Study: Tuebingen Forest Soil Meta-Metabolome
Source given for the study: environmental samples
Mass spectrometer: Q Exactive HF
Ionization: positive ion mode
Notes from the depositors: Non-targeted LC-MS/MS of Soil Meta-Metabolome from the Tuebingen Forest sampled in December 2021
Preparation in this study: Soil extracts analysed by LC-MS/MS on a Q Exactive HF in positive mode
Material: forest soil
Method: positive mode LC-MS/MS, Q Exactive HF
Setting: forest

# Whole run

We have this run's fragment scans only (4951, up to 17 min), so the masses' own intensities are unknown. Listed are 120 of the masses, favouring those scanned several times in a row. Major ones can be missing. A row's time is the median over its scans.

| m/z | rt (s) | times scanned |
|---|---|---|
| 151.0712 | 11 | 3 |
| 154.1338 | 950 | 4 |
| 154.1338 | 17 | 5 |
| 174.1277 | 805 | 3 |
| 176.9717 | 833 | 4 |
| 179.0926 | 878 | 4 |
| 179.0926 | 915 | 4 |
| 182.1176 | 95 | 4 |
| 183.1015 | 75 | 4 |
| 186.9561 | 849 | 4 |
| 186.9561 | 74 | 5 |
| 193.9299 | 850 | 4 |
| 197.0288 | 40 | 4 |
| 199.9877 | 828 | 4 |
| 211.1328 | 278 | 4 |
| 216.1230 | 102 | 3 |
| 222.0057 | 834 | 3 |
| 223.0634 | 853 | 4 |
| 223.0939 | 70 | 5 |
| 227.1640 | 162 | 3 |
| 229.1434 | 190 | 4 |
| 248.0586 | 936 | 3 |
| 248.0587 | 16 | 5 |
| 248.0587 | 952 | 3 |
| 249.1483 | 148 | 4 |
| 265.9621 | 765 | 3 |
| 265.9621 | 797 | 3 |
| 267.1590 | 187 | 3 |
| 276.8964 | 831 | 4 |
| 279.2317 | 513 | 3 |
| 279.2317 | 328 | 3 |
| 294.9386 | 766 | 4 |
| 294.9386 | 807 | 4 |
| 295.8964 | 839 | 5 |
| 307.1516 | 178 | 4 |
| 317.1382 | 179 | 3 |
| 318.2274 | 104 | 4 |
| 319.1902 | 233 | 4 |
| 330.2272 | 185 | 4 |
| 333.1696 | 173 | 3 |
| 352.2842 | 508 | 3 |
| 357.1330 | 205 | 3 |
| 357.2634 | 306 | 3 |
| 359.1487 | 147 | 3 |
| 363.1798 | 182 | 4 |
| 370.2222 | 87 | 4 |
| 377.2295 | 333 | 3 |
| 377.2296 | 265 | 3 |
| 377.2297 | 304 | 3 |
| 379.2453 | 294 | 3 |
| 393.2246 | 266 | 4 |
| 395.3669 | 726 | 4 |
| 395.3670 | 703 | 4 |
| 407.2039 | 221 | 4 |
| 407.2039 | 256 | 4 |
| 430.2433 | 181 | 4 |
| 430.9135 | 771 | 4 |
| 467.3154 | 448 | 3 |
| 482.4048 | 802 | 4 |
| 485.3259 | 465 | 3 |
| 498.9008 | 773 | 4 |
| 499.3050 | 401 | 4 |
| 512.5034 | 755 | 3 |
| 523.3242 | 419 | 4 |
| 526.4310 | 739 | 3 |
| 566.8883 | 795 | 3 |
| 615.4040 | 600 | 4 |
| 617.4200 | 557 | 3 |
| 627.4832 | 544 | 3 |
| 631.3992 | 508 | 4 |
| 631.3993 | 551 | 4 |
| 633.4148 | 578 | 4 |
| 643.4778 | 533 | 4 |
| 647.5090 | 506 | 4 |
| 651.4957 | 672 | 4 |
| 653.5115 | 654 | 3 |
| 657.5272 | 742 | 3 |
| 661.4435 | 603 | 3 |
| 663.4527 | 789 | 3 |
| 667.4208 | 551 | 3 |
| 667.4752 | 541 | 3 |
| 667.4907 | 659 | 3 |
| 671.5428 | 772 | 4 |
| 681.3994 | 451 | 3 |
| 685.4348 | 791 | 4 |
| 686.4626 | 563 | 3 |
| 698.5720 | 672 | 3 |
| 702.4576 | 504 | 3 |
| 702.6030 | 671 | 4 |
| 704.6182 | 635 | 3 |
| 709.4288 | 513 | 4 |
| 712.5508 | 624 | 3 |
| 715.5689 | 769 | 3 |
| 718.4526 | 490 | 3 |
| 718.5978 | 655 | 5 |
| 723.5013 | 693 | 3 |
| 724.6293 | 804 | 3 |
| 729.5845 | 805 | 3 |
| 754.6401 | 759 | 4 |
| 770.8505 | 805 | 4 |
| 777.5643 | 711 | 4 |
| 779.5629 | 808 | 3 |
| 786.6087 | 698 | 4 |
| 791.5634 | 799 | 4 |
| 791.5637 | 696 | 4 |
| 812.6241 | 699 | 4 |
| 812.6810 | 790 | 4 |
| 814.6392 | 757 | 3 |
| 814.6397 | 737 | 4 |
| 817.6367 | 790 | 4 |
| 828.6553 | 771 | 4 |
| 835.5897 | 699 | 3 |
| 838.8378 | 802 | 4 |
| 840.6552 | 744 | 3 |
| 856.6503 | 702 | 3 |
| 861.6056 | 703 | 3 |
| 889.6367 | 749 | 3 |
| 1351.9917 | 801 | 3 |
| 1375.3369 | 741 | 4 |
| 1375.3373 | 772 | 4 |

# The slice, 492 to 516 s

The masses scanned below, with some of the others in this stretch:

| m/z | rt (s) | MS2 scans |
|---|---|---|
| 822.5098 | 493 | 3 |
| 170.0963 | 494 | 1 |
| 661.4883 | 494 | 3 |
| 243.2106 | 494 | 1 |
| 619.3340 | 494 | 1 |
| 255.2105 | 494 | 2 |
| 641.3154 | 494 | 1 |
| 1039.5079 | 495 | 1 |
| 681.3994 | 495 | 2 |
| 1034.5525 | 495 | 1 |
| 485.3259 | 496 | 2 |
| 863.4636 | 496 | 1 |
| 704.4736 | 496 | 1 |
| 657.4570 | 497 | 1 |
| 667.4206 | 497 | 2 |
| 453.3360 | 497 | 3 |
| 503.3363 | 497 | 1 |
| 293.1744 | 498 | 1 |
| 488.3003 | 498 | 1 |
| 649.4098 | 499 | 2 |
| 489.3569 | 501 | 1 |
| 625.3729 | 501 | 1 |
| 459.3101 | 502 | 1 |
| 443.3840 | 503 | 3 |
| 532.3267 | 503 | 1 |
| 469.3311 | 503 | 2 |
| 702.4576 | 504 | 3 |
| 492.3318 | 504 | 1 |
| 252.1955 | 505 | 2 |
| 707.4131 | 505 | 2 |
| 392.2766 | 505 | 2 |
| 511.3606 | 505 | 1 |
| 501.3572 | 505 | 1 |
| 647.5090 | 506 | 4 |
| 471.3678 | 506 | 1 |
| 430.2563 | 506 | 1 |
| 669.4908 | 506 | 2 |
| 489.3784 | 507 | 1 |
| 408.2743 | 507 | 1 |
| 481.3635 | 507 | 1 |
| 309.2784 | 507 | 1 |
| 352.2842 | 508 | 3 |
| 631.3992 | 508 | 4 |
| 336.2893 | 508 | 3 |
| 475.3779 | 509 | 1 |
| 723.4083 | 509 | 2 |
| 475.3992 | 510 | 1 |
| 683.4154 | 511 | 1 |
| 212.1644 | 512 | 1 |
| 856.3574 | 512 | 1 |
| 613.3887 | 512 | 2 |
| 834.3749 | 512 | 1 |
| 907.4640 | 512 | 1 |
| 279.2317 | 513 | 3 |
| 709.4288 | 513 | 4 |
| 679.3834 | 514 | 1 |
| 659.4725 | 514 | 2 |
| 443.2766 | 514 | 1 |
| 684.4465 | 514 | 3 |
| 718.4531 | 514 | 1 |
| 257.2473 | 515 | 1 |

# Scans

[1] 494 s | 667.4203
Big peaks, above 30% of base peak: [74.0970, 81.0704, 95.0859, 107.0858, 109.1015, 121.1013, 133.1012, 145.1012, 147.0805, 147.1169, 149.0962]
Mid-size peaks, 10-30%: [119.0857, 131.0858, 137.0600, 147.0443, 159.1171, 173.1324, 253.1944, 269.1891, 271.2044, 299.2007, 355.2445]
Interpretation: Small ions: 137.0600 C8H9O2+, 119.0857 C9H11+, 109.1015 C8H13+, 107.0858 C8H11+, 95.0859 C7H11+, 81.0704 C6H9+, 74.0970 C4H12N+. No confident formula. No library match.

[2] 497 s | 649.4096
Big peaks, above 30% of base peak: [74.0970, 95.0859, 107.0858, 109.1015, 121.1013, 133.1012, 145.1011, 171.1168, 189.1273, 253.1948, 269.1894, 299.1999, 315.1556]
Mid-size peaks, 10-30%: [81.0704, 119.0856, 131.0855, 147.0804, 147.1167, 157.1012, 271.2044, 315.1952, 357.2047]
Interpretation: Small ions: 147.0804 C10H11O+, 119.0856 C9H11+, 109.1015 C8H13+, 107.0858 C8H11+, 95.0859 C7H11+, 81.0704 C6H9+, 74.0970 C4H12N+. No confident formula. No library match.

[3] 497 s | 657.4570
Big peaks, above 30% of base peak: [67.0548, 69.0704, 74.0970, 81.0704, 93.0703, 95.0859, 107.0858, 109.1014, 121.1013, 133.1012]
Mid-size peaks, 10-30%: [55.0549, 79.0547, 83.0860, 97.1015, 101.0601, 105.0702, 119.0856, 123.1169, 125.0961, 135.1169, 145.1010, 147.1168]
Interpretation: Small ions: 125.0961 C8H13O+, 119.0856 C9H11+, 109.1014 C8H13+, 107.0858 C8H11+, 105.0702 C8H9+, 101.0601 C5H9O2+, 97.1015 C7H13+, 95.0859 C7H11+, 93.0703 C7H9+, 83.0860 C6H11+, 81.0704 C6H9+, 79.0547 C6H7+, 74.0970 C4H12N+. No confident formula. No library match.

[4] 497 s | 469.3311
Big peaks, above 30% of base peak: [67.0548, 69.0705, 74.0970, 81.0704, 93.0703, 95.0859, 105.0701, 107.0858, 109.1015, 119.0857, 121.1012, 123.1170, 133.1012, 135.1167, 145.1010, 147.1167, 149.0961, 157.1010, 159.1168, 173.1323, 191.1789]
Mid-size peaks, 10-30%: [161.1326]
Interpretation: Ion formula C30H45O4+; adduct and structure open. Likely class: Prenol lipids. A better scan would help confirm this.
Peak formulas, by exact mass: m/z 191.1789 C14H23+ | m/z 161.1326 C12H17+ | m/z 119.0857 C9H11+ | m/z 109.1015 C8H13+ | m/z 107.0858 C8H11+ | m/z 105.0701 C8H9+ | m/z 95.0859 C7H11+ | m/z 93.0703 C7H9+ | m/z 81.0704 C6H9+ | m/z 69.0705 C5H9+ | m/z 67.0548 C5H7+

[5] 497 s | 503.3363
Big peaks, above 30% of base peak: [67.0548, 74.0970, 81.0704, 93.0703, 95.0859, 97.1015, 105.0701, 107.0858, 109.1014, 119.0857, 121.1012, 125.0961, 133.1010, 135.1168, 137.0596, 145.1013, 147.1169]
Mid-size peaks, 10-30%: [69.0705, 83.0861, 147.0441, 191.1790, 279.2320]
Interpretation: Ion formula C30H47O6+; adduct and structure open.
Peak formulas, by exact mass: m/z 279.2320 C18H31O2+ | m/z 191.1790 C14H23+ | m/z 147.0441 C9H7O2+ | m/z 137.0596 C8H9O2+ | m/z 125.0961 C8H13O+ | m/z 119.0857 C9H11+ | m/z 109.1014 C8H13+ | m/z 107.0858 C8H11+ | m/z 105.0701 C8H9+ | m/z 97.1015 C7H13+ | m/z 95.0859 C7H11+ | m/z 93.0703 C7H9+ | m/z 83.0861 C6H11+ | m/z 81.0704 C6H9+ | m/z 69.0705 C5H9+ | m/z 67.0548 C5H7+

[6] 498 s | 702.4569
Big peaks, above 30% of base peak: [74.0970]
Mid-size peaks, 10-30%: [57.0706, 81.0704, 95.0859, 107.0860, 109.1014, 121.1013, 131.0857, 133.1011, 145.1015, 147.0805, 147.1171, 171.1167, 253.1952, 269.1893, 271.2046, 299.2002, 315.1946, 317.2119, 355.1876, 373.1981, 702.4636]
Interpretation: Best ion formula, uncertain: C40H64NO9+. This ion alone may not settle the call.
Peak formulas, by exact mass: m/z 702.4636 C40H64NO9+ precursor | m/z 317.2119 C20H29O3+ | m/z 299.2002 C20H27O2+ | m/z 253.1952 C19H25+ | m/z 147.0805 C10H11O+ | m/z 109.1014 C8H13+ | m/z 107.0860 C8H11+ | m/z 95.0859 C7H11+ | m/z 81.0704 C6H9+ | m/z 74.0970 C4H12N+ | m/z 57.0706 C4H9+

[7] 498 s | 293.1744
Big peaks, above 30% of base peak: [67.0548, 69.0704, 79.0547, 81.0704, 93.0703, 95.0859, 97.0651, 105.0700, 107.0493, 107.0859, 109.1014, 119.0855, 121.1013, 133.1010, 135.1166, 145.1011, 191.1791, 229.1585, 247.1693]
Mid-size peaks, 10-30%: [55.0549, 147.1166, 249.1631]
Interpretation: Ion formula C17H25O4+; adduct and structure open.
Peak formulas, by exact mass: m/z 247.1693 C16H23O2+ (loss of CH2O2) | m/z 229.1585 C16H21O+ (loss of CH2O2 + H2O) | m/z 191.1791 C14H23+ | m/z 119.0855 C9H11+ | m/z 109.1014 C8H13+ | m/z 107.0859 C8H11+ | m/z 107.0493 C7H7O+ | m/z 105.0700 C8H9+ | m/z 97.0651 C6H9O+ | m/z 95.0859 C7H11+ | m/z 93.0703 C7H9+ | m/z 81.0704 C6H9+ | m/z 79.0547 C6H7+ | m/z 69.0704 C5H9+ | m/z 67.0548 C5H7+ | m/z 55.0549 C4H7+

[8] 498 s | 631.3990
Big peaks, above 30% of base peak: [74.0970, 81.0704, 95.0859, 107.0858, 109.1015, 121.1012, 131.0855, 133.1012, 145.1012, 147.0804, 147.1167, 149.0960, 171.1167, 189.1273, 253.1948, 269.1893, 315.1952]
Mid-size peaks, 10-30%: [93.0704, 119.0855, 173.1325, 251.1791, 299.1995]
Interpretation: Small ions: 119.0855 C9H11+, 109.1015 C8H13+, 107.0858 C8H11+, 95.0859 C7H11+, 93.0704 C7H9+, 81.0704 C6H9+, 74.0970 C4H12N+. No confident formula. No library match.

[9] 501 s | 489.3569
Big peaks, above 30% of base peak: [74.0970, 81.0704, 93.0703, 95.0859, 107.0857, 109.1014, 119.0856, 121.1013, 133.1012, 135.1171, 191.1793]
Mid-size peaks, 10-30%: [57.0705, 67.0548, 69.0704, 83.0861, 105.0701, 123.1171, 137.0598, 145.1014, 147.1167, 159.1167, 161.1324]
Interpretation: Ion formula C30H49O5+; adduct and structure open. Likely class: Prenol lipids.
Peak formulas, by exact mass: m/z 191.1793 C14H23+ | m/z 161.1324 C12H17+ | m/z 137.0598 C8H9O2+ | m/z 119.0856 C9H11+ | m/z 109.1014 C8H13+ | m/z 107.0857 C8H11+ | m/z 105.0701 C8H9+ | m/z 95.0859 C7H11+ | m/z 93.0703 C7H9+ | m/z 83.0861 C6H11+ | m/z 81.0704 C6H9+ | m/z 69.0704 C5H9+ | m/z 67.0548 C5H7+ | m/z 57.0705 C4H9+

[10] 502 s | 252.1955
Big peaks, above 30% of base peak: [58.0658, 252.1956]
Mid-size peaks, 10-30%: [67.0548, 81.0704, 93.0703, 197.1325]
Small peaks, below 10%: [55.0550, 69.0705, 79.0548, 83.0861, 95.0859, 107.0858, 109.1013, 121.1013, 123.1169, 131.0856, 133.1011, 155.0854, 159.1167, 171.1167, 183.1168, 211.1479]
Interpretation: Ion formula C15H26NO2+; adduct and structure open.
Peak formulas, by exact mass: m/z 252.1956 C15H26NO2+ precursor | m/z 109.1013 C8H13+ | m/z 107.0858 C8H11+ | m/z 95.0859 C7H11+ | m/z 93.0703 C7H9+ | m/z 83.0861 C6H11+ | m/z 81.0704 C6H9+ | m/z 79.0548 C6H7+ | m/z 69.0705 C5H9+ | m/z 67.0548 C5H7+ | m/z 58.0658 C3H8N+ | m/z 55.0550 C4H7+

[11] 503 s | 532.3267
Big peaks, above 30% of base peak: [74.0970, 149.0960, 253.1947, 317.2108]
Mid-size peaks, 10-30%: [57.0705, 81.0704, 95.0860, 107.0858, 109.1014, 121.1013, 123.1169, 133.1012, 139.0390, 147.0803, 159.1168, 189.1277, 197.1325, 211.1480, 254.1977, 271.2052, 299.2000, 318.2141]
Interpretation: Best ion formula, uncertain: C30H46NO7+.
Peak formulas, by exact mass: m/z 317.2108 C20H29O3+ | m/z 299.2000 C20H27O2+ | m/z 271.2052 C19H27O+ | m/z 253.1947 C19H25+ | m/z 211.1480 C16H19+ | m/z 197.1325 C15H17+ | m/z 189.1277 C13H17O+ | m/z 147.0803 C10H11O+ | m/z 139.0390 C7H7O3+ | m/z 109.1014 C8H13+ | m/z 107.0858 C8H11+ | m/z 95.0860 C7H11+ | m/z 81.0704 C6H9+ | m/z 74.0970 C4H12N+ | m/z 57.0705 C4H9+

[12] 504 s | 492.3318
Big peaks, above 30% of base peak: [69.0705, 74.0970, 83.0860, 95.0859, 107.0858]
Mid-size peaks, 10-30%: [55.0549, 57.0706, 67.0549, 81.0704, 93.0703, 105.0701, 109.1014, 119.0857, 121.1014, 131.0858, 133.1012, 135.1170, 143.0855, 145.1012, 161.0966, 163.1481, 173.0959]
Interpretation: Ion formula C28H46NO6+; adduct and structure open.
Peak formulas, by exact mass: m/z 173.0959 C12H13O+ | m/z 163.1481 C12H19+ | m/z 161.0966 C11H13O+ | m/z 143.0855 C11H11+ | m/z 119.0857 C9H11+ | m/z 109.1014 C8H13+ | m/z 107.0858 C8H11+ | m/z 105.0701 C8H9+ | m/z 95.0859 C7H11+ | m/z 93.0703 C7H9+ | m/z 83.0860 C6H11+ | m/z 81.0704 C6H9+ | m/z 69.0705 C5H9+ | m/z 67.0549 C5H7+ | m/z 57.0706 C4H9+ | m/z 55.0549 C4H7+

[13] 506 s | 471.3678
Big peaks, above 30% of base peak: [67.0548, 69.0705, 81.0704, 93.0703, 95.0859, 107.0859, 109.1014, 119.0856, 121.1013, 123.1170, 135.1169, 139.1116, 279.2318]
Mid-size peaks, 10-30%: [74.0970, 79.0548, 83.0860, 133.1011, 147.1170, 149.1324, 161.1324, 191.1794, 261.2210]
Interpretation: Likely formula C27H50O6 ([M+H]+, ion C27H51O6+).
Peak formulas, by exact mass: m/z 279.2318 C18H31O2+ | m/z 191.1794 C14H23+ | m/z 161.1324 C12H17+ | m/z 149.1324 C11H17+ | m/z 139.1116 C9H15O+ | m/z 119.0856 C9H11+ | m/z 109.1014 C8H13+ | m/z 107.0859 C8H11+ | m/z 95.0859 C7H11+ | m/z 93.0703 C7H9+ | m/z 83.0860 C6H11+ | m/z 81.0704 C6H9+ | m/z 79.0548 C6H7+ | m/z 69.0705 C5H9+ | m/z 67.0548 C5H7+

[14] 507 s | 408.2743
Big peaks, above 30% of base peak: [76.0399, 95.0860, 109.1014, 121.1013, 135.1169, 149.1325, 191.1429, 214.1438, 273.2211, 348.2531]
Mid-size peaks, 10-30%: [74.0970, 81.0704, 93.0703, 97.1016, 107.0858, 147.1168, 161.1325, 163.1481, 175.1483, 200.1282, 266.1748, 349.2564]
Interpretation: Likely formula C23H37NO5 ([M+H]+, ion C23H38NO5+).
Peak formulas, by exact mass: m/z 348.2531 C21H34NO3+ (loss of C2H4O2) | m/z 273.2211 C19H29O+ | m/z 266.1748 C15H24NO3+ | m/z 214.1438 C11H20NO3+ | m/z 200.1282 C10H18NO3+ | m/z 191.1429 C13H19O+ | m/z 175.1483 C13H19+ | m/z 163.1481 C12H19+ | m/z 161.1325 C12H17+ | m/z 149.1325 C11H17+ | m/z 109.1014 C8H13+ | m/z 107.0858 C8H11+ | m/z 97.1016 C7H13+ | m/z 95.0860 C7H11+ | m/z 93.0703 C7H9+ | m/z 81.0704 C6H9+ | m/z 76.0399 C2H6NO2+ | m/z 74.0970 C4H12N+

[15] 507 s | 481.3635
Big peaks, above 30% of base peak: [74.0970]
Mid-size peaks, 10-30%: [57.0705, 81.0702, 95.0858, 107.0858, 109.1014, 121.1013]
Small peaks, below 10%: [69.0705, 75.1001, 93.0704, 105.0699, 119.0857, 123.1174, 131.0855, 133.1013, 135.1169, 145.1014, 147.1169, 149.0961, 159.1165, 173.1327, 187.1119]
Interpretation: Ion formula C27H49N2O5+; adduct and structure open. This ion alone may not settle the call.
Peak formulas, by exact mass: m/z 187.1119 C13H15O+ | m/z 119.0857 C9H11+ | m/z 109.1014 C8H13+ | m/z 107.0858 C8H11+ | m/z 105.0699 C8H9+ | m/z 95.0858 C7H11+ | m/z 93.0704 C7H9+ | m/z 81.0702 C6H9+ | m/z 74.0970 C4H12N+ | m/z 69.0705 C5H9+ | m/z 57.0705 C4H9+

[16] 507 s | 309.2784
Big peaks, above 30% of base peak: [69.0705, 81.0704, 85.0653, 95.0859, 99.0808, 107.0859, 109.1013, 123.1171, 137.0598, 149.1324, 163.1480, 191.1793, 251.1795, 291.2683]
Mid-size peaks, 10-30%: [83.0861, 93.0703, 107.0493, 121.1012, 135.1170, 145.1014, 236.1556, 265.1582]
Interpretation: Likely formula C20H36O2 ([M+H]+, ion C20H37O2+).
Peak formulas, by exact mass: m/z 291.2683 C20H35O+ (loss of H2O) | m/z 191.1793 C14H23+ | m/z 163.1480 C12H19+ | m/z 149.1324 C11H17+ | m/z 109.1013 C8H13+ | m/z 107.0859 C8H11+ | m/z 107.0493 C7H7O+ | m/z 99.0808 C6H11O+ | m/z 95.0859 C7H11+ | m/z 93.0703 C7H9+ | m/z 85.0653 C5H9O+ | m/z 83.0861 C6H11+ | m/z 81.0704 C6H9+ | m/z 69.0705 C5H9+

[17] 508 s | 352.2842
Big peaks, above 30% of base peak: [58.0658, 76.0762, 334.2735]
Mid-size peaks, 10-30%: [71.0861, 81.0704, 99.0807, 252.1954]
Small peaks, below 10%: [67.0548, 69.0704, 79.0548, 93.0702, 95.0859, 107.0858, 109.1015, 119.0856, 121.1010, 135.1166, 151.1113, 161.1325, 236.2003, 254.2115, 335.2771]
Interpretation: Tentatively the lipid FA 18:3;O amide of isopropanolamine (C21H37NO3, [M+H]+).
Peak formulas, by exact mass: m/z 254.2115 C15H28NO2+ (loss of C6H10O) | m/z 252.1954 C15H26NO2+ | m/z 236.2003 C15H26NO+ | m/z 161.1325 C12H17+ | m/z 119.0856 C9H11+ | m/z 109.1015 C8H13+ | m/z 107.0858 C8H11+ | m/z 99.0807 C6H11O+ | m/z 95.0859 C7H11+ | m/z 93.0702 C7H9+ | m/z 81.0704 C6H9+ | m/z 79.0548 C6H7+ | m/z 76.0762 C3H10NO+ | m/z 71.0861 C5H11+ | m/z 69.0704 C5H9+ | m/z 67.0548 C5H7+ | m/z 58.0658 C3H8N+

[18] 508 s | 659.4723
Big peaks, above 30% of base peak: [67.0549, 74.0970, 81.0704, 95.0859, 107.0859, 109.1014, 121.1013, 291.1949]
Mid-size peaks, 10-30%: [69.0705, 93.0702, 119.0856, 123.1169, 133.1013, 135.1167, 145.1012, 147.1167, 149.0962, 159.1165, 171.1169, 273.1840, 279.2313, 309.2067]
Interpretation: Small ions: 119.0856 C9H11+, 109.1014 C8H13+, 107.0859 C8H11+, 95.0859 C7H11+, 93.0702 C7H9+, 81.0704 C6H9+. No confident formula. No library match.

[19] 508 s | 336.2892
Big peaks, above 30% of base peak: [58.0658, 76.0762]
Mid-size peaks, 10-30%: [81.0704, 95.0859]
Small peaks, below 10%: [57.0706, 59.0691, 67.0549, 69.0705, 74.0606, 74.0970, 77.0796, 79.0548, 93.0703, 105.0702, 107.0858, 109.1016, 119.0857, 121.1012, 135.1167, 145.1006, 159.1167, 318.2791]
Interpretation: Ion formula C21H38NO2+; adduct and structure open.
Peak formulas, by exact mass: m/z 318.2791 C21H36NO+ (loss of H2O) | m/z 109.1016 C8H13+ | m/z 107.0858 C8H11+ | m/z 95.0859 C7H11+ | m/z 93.0703 C7H9+ | m/z 81.0704 C6H9+ | m/z 79.0548 C6H7+ | m/z 76.0762 C3H10NO+ | m/z 74.0970 C4H12N+ | m/z 74.0606 C3H8NO+ | m/z 67.0549 C5H7+ | m/z 58.0658 C3H8N+

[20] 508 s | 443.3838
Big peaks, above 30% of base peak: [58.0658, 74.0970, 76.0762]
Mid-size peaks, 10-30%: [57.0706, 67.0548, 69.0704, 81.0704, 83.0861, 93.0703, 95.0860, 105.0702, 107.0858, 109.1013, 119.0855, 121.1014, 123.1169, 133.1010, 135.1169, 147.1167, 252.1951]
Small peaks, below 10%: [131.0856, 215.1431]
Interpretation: Small ions: 119.0855 C9H11+, 109.1013 C8H13+, 107.0858 C8H11+, 105.0702 C8H9+, 95.0860 C7H11+, 93.0703 C7H9+, 83.0861 C6H11+, 81.0704 C6H9+, 76.0762 C3H10NO+. No confident formula. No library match.

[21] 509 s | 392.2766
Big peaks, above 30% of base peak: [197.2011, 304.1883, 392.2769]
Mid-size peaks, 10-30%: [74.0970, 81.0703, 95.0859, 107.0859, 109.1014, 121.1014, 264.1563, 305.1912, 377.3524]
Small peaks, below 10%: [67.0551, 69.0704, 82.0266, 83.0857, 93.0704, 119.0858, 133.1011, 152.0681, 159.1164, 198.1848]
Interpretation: Small ions: 119.0858 C9H11+, 109.1014 C8H13+, 107.0859 C8H11+, 95.0859 C7H11+, 93.0704 C7H9+, 83.0857 C6H11+, 81.0703 C6H9+, 69.0704 C5H9+. No confident formula. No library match.

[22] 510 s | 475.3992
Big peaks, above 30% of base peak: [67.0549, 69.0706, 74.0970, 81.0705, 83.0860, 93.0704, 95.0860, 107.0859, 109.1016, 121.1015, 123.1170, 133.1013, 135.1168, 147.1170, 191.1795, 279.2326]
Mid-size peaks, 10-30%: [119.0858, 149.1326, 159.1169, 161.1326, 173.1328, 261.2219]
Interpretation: Small ions: 161.1326 C12H17+, 149.1326 C11H17+, 119.0858 C9H11+, 109.1016 C8H13+, 107.0859 C8H11+, 95.0860 C7H11+, 93.0704 C7H9+, 83.0860 C6H11+, 74.0970 C4H12N+. No confident formula. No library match.

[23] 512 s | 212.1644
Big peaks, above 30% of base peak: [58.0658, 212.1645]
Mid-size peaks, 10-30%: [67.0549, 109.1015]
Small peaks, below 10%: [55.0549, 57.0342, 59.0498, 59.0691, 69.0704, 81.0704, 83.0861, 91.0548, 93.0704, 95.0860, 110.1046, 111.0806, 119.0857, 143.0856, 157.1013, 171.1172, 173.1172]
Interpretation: Ion formula C12H22NO2+; adduct and structure open.
Peak formulas, by exact mass: m/z 212.1645 C12H22NO2+ precursor | m/z 109.1015 C8H13+ | m/z 81.0704 C6H9+ | m/z 67.0549 C5H7+ | m/z 58.0658 C3H8N+

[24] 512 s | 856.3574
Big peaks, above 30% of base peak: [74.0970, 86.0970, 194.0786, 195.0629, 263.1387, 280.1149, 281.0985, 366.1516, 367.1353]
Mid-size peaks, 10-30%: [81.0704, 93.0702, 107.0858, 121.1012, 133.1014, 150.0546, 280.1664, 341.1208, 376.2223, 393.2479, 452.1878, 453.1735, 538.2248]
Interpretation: Small ions: 107.0858 C8H11+, 93.0702 C7H9+, 86.0970 C5H12N+, 81.0704 C6H9+, 74.0970 C4H12N+. Possible markers: 86.0970 (leucine or isoleucine immonium). No confident formula. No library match.

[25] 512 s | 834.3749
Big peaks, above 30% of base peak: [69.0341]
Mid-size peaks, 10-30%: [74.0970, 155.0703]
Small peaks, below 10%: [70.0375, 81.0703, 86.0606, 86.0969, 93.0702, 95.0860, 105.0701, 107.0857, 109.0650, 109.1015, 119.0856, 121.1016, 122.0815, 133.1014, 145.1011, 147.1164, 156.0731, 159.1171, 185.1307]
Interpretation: Small ions: 155.0703 C8H11O3+, 107.0857 C8H11+, 86.0969 C5H12N+, 81.0703 C6H9+. No confident formula. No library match.

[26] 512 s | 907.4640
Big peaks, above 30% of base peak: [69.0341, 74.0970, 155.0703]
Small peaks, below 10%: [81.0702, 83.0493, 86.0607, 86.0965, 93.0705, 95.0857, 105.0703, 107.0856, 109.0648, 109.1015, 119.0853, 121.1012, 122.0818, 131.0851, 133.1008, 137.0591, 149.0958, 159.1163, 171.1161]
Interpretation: Small ions: 155.0703 C8H11O3+, 122.0818 C4H12NO3+, 119.0853 C9H11+, 109.1015 C8H13+, 109.0648 C7H9O+, 107.0856 C8H11+, 105.0703 C8H9+, 95.0857 C7H11+, 93.0705 C7H9+, 81.0702 C6H9+, 74.0970 C4H12N+. No confident formula. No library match.

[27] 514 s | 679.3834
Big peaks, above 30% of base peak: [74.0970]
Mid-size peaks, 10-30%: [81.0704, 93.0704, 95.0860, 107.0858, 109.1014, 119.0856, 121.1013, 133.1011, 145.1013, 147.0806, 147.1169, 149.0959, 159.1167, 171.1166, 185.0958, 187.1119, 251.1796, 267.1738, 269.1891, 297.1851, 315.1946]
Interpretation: Small ions: 119.0856 C9H11+, 109.1014 C8H13+, 107.0858 C8H11+, 95.0860 C7H11+, 93.0704 C7H9+, 81.0704 C6H9+. No confident formula. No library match.

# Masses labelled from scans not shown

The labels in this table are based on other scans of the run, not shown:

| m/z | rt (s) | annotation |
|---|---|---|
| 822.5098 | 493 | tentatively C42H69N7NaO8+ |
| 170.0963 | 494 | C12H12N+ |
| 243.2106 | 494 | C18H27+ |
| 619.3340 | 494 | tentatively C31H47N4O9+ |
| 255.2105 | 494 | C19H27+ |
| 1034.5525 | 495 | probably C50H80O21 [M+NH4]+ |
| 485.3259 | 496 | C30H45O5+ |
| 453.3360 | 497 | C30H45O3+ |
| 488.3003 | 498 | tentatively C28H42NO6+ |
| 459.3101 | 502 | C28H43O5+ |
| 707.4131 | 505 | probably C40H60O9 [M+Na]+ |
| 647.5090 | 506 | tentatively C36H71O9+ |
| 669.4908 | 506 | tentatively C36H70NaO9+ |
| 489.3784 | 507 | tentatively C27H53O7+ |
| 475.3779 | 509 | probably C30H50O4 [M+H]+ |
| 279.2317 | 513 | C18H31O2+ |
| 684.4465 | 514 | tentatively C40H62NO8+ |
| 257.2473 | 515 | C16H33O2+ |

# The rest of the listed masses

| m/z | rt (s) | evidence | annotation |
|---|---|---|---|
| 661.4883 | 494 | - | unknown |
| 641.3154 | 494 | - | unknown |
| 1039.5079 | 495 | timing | probably [M+Na]+ of the molecule that gives 1034.5525 (C50H80O21) |
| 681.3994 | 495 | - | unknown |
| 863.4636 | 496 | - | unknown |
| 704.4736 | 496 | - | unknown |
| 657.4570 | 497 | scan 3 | unknown |
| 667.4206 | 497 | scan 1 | unknown |
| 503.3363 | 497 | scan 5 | C30H47O6+ |
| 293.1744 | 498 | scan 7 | C17H25O4+ |
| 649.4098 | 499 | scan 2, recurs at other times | unknown (perhaps background, or a peak's tail) |
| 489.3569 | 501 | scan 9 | C30H49O5+ |
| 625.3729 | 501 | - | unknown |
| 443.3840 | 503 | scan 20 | unknown |
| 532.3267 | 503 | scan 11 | tentatively C30H46NO7+ |
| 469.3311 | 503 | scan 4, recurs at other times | probably C30H45O4+ (perhaps background, or a peak's tail) |
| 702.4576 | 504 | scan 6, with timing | probably [M+NH4]+ of the molecule that gives 707.4131 (C40H60O9) |
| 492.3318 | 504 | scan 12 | C28H46NO6+ |
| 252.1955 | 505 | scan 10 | C15H26NO2+ |
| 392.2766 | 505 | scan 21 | unknown |
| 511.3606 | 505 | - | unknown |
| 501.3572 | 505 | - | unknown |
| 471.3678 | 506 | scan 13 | probably C27H50O6 [M+H]+ |
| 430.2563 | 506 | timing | probably [M+Na]+ of the molecule that gives 408.2743 (C23H37NO5) |
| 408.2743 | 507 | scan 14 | probably C23H37NO5 [M+H]+ |
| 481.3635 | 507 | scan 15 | probably C27H49N2O5+ |
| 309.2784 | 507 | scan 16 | probably C20H36O2 [M+H]+ |
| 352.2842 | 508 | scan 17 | tentatively FA 18:3;O amide of isopropanolamine, C21H37NO3 [M+H]+ |
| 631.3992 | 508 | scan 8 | unknown |
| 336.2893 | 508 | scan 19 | C21H38NO2+ |
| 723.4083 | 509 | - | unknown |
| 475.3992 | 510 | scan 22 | unknown |
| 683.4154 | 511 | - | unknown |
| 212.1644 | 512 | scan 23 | C12H22NO2+ |
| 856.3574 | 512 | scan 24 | unknown |
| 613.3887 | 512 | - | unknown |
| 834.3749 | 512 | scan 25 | unknown |
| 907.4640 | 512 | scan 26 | unknown |
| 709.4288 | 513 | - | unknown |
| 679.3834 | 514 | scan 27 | unknown |
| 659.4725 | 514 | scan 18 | unknown |
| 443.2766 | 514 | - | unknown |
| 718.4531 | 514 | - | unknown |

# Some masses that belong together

- At 495 s, 2 masses probably come from one molecule, C50H80O21: 1034.5525 [M+NH4]+ and 1039.5079 [M+Na]+.
- At 505 s, 2 masses probably come from one molecule, C40H60O9: 707.4131 [M+Na]+ and 702.4576 [M+NH4]+.
- At 507 s, 2 masses probably come from one molecule, C23H37NO5: 408.2743 [M+H]+ and 430.2563 [M+Na]+.